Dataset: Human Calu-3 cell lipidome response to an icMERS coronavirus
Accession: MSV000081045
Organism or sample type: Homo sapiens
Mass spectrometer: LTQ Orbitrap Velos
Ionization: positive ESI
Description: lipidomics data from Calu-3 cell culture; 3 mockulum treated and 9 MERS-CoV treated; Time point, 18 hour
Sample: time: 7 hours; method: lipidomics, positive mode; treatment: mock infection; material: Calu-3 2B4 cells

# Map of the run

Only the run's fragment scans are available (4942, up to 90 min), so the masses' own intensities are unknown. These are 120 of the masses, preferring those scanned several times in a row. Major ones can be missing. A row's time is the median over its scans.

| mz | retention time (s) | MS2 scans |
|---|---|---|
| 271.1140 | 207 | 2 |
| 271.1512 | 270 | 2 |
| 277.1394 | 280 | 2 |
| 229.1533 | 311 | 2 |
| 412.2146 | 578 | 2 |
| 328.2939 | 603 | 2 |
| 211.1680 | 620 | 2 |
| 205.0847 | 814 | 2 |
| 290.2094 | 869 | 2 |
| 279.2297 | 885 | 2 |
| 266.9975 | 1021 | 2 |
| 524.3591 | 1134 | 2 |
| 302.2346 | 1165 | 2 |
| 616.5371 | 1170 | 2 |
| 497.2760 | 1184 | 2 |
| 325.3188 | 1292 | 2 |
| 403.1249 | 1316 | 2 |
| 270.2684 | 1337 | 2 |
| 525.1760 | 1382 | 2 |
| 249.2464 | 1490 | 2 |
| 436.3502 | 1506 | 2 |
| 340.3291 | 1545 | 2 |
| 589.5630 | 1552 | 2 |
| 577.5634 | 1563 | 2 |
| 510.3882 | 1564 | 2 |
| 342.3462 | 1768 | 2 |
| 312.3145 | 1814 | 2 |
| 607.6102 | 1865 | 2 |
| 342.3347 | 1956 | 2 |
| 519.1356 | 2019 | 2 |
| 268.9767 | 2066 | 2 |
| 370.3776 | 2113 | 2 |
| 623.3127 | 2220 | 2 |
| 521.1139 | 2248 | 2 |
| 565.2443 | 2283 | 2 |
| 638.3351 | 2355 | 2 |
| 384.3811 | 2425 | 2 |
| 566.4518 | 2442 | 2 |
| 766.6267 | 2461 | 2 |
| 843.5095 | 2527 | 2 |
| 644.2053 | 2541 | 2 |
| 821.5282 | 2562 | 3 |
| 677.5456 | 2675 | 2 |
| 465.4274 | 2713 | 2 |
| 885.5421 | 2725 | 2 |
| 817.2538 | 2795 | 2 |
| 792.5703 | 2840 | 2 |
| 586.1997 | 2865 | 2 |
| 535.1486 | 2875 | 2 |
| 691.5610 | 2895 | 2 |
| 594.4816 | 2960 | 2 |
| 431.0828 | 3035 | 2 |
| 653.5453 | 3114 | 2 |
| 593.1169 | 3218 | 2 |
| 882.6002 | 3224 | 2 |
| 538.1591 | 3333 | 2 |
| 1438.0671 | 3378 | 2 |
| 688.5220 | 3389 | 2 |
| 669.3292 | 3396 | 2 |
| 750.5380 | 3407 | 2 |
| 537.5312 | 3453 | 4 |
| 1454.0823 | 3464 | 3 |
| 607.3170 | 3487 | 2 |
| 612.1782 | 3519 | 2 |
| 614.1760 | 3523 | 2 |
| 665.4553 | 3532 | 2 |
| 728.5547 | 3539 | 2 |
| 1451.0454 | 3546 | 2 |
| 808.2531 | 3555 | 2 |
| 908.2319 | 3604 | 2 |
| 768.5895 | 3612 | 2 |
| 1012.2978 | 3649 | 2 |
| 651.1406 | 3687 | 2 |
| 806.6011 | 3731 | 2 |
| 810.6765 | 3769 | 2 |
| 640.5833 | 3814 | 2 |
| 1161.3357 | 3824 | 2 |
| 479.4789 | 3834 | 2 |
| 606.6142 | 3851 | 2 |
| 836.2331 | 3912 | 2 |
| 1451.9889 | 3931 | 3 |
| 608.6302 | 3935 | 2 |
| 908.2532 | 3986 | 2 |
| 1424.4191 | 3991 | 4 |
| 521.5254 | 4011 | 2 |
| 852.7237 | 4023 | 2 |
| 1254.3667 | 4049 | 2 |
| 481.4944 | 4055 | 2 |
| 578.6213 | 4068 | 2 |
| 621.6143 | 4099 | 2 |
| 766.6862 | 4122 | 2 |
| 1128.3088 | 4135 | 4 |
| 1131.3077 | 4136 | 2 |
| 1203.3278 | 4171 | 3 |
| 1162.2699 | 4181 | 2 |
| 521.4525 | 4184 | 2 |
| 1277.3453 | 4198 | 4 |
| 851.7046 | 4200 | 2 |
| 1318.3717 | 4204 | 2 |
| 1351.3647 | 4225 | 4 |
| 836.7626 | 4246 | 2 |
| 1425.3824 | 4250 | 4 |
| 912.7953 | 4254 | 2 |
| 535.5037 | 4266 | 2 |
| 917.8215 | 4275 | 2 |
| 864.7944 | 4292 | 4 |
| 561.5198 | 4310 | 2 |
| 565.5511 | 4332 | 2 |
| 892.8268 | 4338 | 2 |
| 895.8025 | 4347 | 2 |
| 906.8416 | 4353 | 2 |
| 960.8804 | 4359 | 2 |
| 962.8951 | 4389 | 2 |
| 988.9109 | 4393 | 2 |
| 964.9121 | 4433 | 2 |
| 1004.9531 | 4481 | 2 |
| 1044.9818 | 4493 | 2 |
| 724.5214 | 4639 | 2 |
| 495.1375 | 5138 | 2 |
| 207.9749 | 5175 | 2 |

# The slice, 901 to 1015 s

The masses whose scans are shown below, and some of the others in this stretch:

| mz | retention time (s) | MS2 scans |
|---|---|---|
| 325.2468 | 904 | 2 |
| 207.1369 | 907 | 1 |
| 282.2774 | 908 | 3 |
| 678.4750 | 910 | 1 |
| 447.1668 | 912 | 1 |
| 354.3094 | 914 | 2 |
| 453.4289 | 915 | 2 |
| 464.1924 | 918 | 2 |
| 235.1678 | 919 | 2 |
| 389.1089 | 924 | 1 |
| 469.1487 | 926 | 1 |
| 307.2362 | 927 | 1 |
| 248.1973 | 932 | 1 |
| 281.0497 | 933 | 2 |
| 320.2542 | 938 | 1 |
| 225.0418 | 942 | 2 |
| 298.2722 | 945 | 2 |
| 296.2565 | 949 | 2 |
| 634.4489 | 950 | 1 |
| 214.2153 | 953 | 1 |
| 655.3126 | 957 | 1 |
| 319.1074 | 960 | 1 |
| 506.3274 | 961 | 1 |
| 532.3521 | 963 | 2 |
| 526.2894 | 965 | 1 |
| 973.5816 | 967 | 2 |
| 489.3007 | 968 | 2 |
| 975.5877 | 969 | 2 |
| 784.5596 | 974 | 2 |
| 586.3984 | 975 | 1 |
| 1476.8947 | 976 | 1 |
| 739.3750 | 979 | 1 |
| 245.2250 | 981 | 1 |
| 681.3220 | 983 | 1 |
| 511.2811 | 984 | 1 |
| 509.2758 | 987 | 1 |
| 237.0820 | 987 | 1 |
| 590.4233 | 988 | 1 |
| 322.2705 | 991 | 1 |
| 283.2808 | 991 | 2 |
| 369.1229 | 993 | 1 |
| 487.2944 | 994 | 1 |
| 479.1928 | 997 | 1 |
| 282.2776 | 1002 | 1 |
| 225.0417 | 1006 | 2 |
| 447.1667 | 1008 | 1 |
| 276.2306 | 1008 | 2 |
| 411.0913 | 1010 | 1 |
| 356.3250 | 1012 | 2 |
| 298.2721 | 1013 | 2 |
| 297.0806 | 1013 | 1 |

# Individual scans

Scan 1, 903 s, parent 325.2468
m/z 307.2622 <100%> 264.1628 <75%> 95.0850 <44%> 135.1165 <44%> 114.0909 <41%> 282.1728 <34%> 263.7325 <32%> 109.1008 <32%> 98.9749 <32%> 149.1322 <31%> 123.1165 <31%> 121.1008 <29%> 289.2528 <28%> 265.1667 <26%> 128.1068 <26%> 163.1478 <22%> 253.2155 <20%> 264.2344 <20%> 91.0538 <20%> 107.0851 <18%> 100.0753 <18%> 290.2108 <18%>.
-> Tentative composition C18H33N2O3+. A better scan would help confirm this. Estimated probability 0.78.
Peak assignments:
- 290.2108 C18H28NO2+
- 253.2155 C16H29O2+
- 163.1478 C12H19+
- 149.1322 C11H17+
- 135.1165 C10H15+
- 128.1068 C7H14NO+
- 123.1165 C9H15+
- 121.1008 C9H13+
- 114.0909 C6H12NO+
- 109.1008 C8H13+
- 107.0851 C8H11+
- 100.0753 C5H10NO+
- 95.0850 C7H11+
- 91.0538 C7H7+

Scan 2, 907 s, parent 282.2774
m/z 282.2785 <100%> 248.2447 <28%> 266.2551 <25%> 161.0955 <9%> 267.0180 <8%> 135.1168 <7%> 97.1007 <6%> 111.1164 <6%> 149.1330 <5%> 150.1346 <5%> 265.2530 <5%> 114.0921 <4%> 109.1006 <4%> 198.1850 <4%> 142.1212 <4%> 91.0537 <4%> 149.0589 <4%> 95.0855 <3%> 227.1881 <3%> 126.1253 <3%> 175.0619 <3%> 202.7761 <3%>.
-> Tentative composition C18H36NO+.

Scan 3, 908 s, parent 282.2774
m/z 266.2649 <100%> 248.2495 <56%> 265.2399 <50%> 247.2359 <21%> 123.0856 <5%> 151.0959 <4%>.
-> Tentative composition C18H36NO+. Much of the strong signal is not assigned to this ion.

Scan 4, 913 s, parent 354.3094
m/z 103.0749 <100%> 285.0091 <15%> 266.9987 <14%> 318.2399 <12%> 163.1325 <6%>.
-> Likely siloxane background ion. A better scan would help confirm this. Estimated probability 0.93.

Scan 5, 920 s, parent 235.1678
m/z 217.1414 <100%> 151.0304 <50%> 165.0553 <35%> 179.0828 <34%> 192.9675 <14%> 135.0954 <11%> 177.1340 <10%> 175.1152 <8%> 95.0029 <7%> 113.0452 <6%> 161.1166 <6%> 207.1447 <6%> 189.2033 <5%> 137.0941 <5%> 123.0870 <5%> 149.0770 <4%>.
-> Tentative composition C15H23O2+. A better scan would help confirm this. Much of the strong signal is not assigned to this ion.

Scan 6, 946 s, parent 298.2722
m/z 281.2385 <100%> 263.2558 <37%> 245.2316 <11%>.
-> Tentative composition C18H36NO2+. A better scan would help confirm this. Much of the strong signal is not assigned to this ion.

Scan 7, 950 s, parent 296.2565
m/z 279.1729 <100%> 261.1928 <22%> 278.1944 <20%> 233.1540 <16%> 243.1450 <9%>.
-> Ion formula C18H34NO2+; adduct and structure open. A better scan would help confirm this. Much of the strong signal is not assigned to this ion.

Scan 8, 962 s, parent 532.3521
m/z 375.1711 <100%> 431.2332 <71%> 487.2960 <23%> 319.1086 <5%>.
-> Neutral losses: C2H7N to 487.2960. Tentative formulas, best first: C31H51NO4P+, score 0.21.

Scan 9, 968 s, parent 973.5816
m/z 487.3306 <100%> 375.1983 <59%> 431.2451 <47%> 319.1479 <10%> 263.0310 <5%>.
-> Tentative composition C58H87O8P2+. A better scan would help confirm this. Estimated probability 0.82.
Peak assignments:
- 431.2451 C22H41O4P2+
- 319.1479 C25H19+

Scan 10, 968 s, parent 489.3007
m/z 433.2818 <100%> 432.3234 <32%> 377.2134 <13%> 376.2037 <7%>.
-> Tentative composition C29H44O4P+. The selected precursor is its M+2 isotope peak.

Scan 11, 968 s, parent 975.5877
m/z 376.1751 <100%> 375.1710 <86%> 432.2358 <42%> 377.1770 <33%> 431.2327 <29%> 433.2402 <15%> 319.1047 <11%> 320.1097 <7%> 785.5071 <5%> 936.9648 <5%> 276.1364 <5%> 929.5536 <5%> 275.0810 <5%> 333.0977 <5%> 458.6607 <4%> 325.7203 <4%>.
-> Tentative composition C58H87O8P2+. The selected precursor is its M+2 isotope peak. Estimated probability 0.76.

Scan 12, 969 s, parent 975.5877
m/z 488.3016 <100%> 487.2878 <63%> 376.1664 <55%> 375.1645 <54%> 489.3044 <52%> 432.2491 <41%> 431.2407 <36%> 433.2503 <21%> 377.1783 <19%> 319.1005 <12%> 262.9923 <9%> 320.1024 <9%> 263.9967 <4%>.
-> Tentative composition C58H87O8P2+. The selected precursor is its M+2 isotope peak. Estimated probability 0.70.

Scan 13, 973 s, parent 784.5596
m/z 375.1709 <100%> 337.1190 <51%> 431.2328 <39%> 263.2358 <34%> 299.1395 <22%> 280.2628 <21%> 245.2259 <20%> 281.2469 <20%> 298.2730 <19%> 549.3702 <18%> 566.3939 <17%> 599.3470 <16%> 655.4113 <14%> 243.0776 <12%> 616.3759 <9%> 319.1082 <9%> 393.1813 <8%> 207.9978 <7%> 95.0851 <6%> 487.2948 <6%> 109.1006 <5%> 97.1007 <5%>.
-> Low-mass fragments fit 109.1006 C8H13+, 97.1007 C7H13+, 95.0851 C7H11+.

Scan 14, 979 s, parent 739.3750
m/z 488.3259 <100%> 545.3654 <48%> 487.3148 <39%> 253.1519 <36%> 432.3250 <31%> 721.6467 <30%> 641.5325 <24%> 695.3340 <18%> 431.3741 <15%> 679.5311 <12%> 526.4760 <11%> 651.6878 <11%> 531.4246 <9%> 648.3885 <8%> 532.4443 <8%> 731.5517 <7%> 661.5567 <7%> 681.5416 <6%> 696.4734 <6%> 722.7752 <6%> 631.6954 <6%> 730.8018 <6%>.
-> Tentative formulas, best first: C40H55N2O11+, score 0.19.

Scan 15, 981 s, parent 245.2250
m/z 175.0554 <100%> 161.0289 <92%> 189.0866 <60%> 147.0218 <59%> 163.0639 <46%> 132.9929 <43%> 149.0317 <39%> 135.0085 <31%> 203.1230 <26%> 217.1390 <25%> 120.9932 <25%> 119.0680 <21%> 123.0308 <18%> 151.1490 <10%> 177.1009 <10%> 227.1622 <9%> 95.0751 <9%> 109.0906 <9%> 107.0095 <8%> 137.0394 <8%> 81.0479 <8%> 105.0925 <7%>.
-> Ion formula C18H29+; adduct and structure open. A better scan would help confirm this. Much of the strong signal is not assigned to this ion.

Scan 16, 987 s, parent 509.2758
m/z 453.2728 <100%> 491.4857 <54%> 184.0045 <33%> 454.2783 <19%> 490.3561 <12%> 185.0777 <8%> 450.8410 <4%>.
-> Ion formula C29H43NaO4P+; adduct and structure open. This ion alone may not settle the call.

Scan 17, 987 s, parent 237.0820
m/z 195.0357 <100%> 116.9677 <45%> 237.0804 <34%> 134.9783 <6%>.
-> Likely inorganic or metal-containing ion. Estimated probability 0.93.

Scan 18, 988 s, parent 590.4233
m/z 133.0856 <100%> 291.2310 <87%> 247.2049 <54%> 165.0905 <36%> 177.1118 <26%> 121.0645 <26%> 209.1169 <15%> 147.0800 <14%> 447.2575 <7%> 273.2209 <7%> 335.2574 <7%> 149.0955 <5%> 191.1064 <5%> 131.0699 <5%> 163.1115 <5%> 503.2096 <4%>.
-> Tentatively CCCCCCCCCc1ccc(OCCOCCOCCOCCOCCOCCOCCOCCO)cc1 or a related isomer (C31H56O9, [M+NH4]+). Estimated probability 0.52.
Peak assignments:
- 447.2575 C22H39O9+
- 291.2310 C19H31O2+
- 273.2209 C19H29O+
- 247.2049 C17H27O+
- 209.1169 C12H17O3+
- 191.1064 C12H15O2+
- 165.0905 C10H13O2+
- 163.1115 C11H15O+
- 149.0955 C10H13O+
- 147.0800 C10H11O+
- 131.0699 C6H11O3+
- 121.0645 C8H9O+
Ranked candidates for C31H56O9 [M+NH4]+:
- CCCCCCCCCc1ccc(OCCOCCOCCOCCOCCOCCOCCOCCO)cc1 (32%)
- CCCCCCC(C)(C)c1ccc(OCCOCCOCCOCCOCCOCCOCCOCCO)cc1 (6%)
- CCC(C)CCC(CC)c1ccc(OCCOCCOCCOCCOCCOCCOCCOCCO)cc1 (4%)
- CCCCC(CCCC)c1ccc(OCCOCCOCCOCCOCCOCCOCCOCCO)cc1 (4%)
- CCCCCC(C)(CC)c1ccc(OCCOCCOCCOCCOCCOCCOCCOCCO)cc1 (3%)
- none of these (51%)

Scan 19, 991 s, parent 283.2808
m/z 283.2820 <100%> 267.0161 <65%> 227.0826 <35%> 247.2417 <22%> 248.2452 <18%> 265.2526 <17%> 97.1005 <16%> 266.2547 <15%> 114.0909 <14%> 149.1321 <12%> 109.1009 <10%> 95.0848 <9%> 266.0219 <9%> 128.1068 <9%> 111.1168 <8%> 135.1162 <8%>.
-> Ion formula C18H36NO+; adduct and structure open. The selected precursor is its M+1 isotope peak.

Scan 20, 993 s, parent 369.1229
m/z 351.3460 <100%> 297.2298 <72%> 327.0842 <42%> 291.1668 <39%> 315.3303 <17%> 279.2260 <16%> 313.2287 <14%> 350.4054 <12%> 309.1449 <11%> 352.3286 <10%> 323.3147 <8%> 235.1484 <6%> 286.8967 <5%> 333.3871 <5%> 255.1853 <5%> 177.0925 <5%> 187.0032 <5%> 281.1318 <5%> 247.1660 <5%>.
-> Tentative composition C21H22O4P+. A better scan would help confirm this.

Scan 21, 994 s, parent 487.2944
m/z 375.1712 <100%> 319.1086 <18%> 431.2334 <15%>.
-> Tentatively CC(C)(C)c1cc2c(c(C(C)(C)C)c1)OP(=O)(O)Oc1c(cc(C(C)(C)C)cc1C(C)(C)C)C2 (C29H43O4P, [M+H]+). Estimated probability 0.53.
Peak assignments:
- 431.2334 C25H36O4P+
- 375.1712 C21H28O4P+
- 319.1086 C17H20O4P+
Ranked candidates for C29H43O4P [M+H]+:
- CC(C)(C)c1cc2c(c(C(C)(C)C)c1)OP(=O)(O)Oc1c(cc(C(C)(C)C)cc1C(C)(C)C)C2 (53%)
- CC(C)(C)c1ccc2c(C(C)(C)C)c1Cc1c(C(C)(C)C)ccc(c1C(C)(C)C)OP(=O)(O)O2 (4%)
- COP1(=O)Oc2c(cc(C(C)(C)C)cc2C(C)(C)C)-c2cc(C(C)(C)C)cc(C(C)(C)C)c2O1 (4%)
- CC(C)(C)c1cc2c(c(C(C)(C)C)c1)Cc1c(cc(C(C)(C)C)cc1C(C)(C)C)OP(=O)(O)O2 (4%)
- none of these (35%)

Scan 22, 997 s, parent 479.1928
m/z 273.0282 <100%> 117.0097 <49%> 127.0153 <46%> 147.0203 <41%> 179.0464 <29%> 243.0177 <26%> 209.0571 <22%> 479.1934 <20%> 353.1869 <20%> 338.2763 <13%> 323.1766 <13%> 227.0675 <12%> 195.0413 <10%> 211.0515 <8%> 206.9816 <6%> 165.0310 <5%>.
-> C21H37O8P2+; most likely C21H36O8P2 as [M+H]+. No structure assigned. Estimated probability 0.81.
Peak assignments:
- 479.1934 precursor
- 353.1869 C19H30O4P+
- 323.1766 C18H28O3P+
- 273.0282 C7H15O7P2+
- 243.0177 C6H13O6P2+
- 211.0515 C10H12O3P+
- 209.0571 C7H14O5P+
- 206.9816 C2H9O7P2+
- 195.0413 C6H12O5P+
- 179.0464 C6H12O4P+
- 165.0310 C5H10O4P+
- 147.0203 C5H8O3P+
- 127.0153 C2H8O4P+
Ranked candidates for C21H36O8P2 [M+H]+:
- COP(=O)(OC)OCC1(CO)COP(Oc2ccc(C(C)(C)C)cc2C(C)(C)C)OC1 (in silico) (13%)
- none of these (87%)

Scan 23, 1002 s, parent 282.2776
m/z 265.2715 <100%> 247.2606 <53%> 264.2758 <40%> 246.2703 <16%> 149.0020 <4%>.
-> Tentative composition C18H36NO+. Much of the strong signal is not assigned to this ion.

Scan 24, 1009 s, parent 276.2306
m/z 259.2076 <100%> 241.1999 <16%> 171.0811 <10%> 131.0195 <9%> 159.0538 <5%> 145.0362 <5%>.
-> Tentative composition C18H30NO+.

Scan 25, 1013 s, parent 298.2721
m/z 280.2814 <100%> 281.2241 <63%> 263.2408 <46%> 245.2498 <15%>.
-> Tentative composition C18H36NO2+. A better scan would help confirm this. Much of the strong signal is not assigned to this ion.

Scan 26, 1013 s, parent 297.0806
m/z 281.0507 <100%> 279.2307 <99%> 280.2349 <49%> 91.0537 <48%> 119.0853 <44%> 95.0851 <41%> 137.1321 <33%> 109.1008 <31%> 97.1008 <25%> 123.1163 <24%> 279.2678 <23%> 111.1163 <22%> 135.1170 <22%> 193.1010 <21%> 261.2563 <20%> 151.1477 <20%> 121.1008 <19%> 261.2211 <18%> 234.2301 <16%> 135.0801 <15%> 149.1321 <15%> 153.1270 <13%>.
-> Low-mass fragments fit 135.1170 C10H15+, 135.0801 C9H11O+, 121.1008 C9H13+, 119.0853 C9H11+, 111.1163 C8H15+, 109.1008 C8H13+, 97.1008 C7H13+, 95.0851 C7H11+, 91.0537 C7H7+. Possible markers: 91.0537 (benzyl or tropylium).

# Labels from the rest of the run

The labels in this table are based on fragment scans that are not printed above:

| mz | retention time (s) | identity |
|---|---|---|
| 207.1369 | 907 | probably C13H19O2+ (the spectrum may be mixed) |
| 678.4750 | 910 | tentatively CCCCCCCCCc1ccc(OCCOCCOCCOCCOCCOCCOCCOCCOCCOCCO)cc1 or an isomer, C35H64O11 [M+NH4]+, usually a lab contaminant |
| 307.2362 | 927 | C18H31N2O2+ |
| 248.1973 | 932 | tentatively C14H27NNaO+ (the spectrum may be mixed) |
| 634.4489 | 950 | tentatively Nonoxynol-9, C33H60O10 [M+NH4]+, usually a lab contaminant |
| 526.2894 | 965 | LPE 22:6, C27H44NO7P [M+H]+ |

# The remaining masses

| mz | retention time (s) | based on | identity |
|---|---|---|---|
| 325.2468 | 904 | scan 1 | tentatively C18H33N2O3+ |
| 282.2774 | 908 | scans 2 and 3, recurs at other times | tentatively C18H36NO+ (perhaps background, or a peak's tail) |
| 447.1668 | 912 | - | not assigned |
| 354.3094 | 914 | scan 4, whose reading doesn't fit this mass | not assigned |
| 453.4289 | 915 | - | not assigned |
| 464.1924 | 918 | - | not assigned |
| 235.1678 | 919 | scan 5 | tentatively C15H23O2+ (the spectrum may be mixed) |
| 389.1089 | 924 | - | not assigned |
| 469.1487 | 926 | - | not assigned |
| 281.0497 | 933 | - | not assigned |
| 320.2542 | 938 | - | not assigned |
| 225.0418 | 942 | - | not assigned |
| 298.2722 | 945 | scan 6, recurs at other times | tentatively C18H36NO2+ (the spectrum may be mixed) (perhaps background, or a peak's tail) |
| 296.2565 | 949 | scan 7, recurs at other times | probably C18H34NO2+ (the spectrum may be mixed) (perhaps background, or a peak's tail) |
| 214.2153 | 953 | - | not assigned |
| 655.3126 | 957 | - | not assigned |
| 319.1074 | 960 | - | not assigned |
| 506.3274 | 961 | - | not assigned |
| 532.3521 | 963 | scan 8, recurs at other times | not assigned (perhaps background, or a peak's tail) |
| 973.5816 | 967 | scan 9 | tentatively C58H87O8P2+ |
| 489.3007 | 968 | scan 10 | perhaps an isotope peak of C29H44O4P+ |
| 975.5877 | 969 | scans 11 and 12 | perhaps an isotope peak of C58H87O8P2+ |
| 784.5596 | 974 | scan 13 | not assigned |
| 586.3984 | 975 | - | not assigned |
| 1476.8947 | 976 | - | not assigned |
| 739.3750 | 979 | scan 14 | not assigned |
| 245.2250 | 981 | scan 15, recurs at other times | probably C18H29+ (the spectrum may be mixed) (perhaps background, or a peak's tail) |
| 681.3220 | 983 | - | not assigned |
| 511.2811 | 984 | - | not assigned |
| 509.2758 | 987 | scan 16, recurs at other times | probably C29H43NaO4P+ (perhaps background, or a peak's tail) |
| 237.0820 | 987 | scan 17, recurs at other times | probably an inorganic or metal-containing ion (perhaps background, or a peak's tail) |
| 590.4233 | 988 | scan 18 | tentatively CCCCCCCCCc1ccc(OCCOCCOCCOCCOCCOCCOCCOCCO)cc1 or an isomer, C31H56O9 [M+NH4]+, usually a lab contaminant |
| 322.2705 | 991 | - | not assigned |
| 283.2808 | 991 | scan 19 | perhaps an isotope peak of C18H36NO+ |
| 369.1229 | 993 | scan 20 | tentatively C21H22O4P+ |
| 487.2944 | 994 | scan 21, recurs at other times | tentatively CC(C)(C)c1cc2c(c(C(C)(C)C)c1)OP(=O)(O)Oc1c(cc(C(C)(C)C)cc1C(C)(C)C)C2, C29H43O4P [M+H]+, usually a lab contaminant (perhaps background, or a peak's tail) |
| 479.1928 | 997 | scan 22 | probably C21H36O8P2 [M+H]+ |
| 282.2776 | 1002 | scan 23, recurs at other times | tentatively C18H36NO+ (the spectrum may be mixed) (perhaps background, or a peak's tail) |
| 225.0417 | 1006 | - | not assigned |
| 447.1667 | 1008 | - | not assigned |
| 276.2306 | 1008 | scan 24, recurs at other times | tentatively C18H30NO+ (perhaps background, or a peak's tail) |
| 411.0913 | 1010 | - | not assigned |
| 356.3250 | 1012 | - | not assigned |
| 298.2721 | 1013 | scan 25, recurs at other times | tentatively C18H36NO2+ (the spectrum may be mixed) (perhaps background, or a peak's tail) |
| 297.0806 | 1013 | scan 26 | not assigned |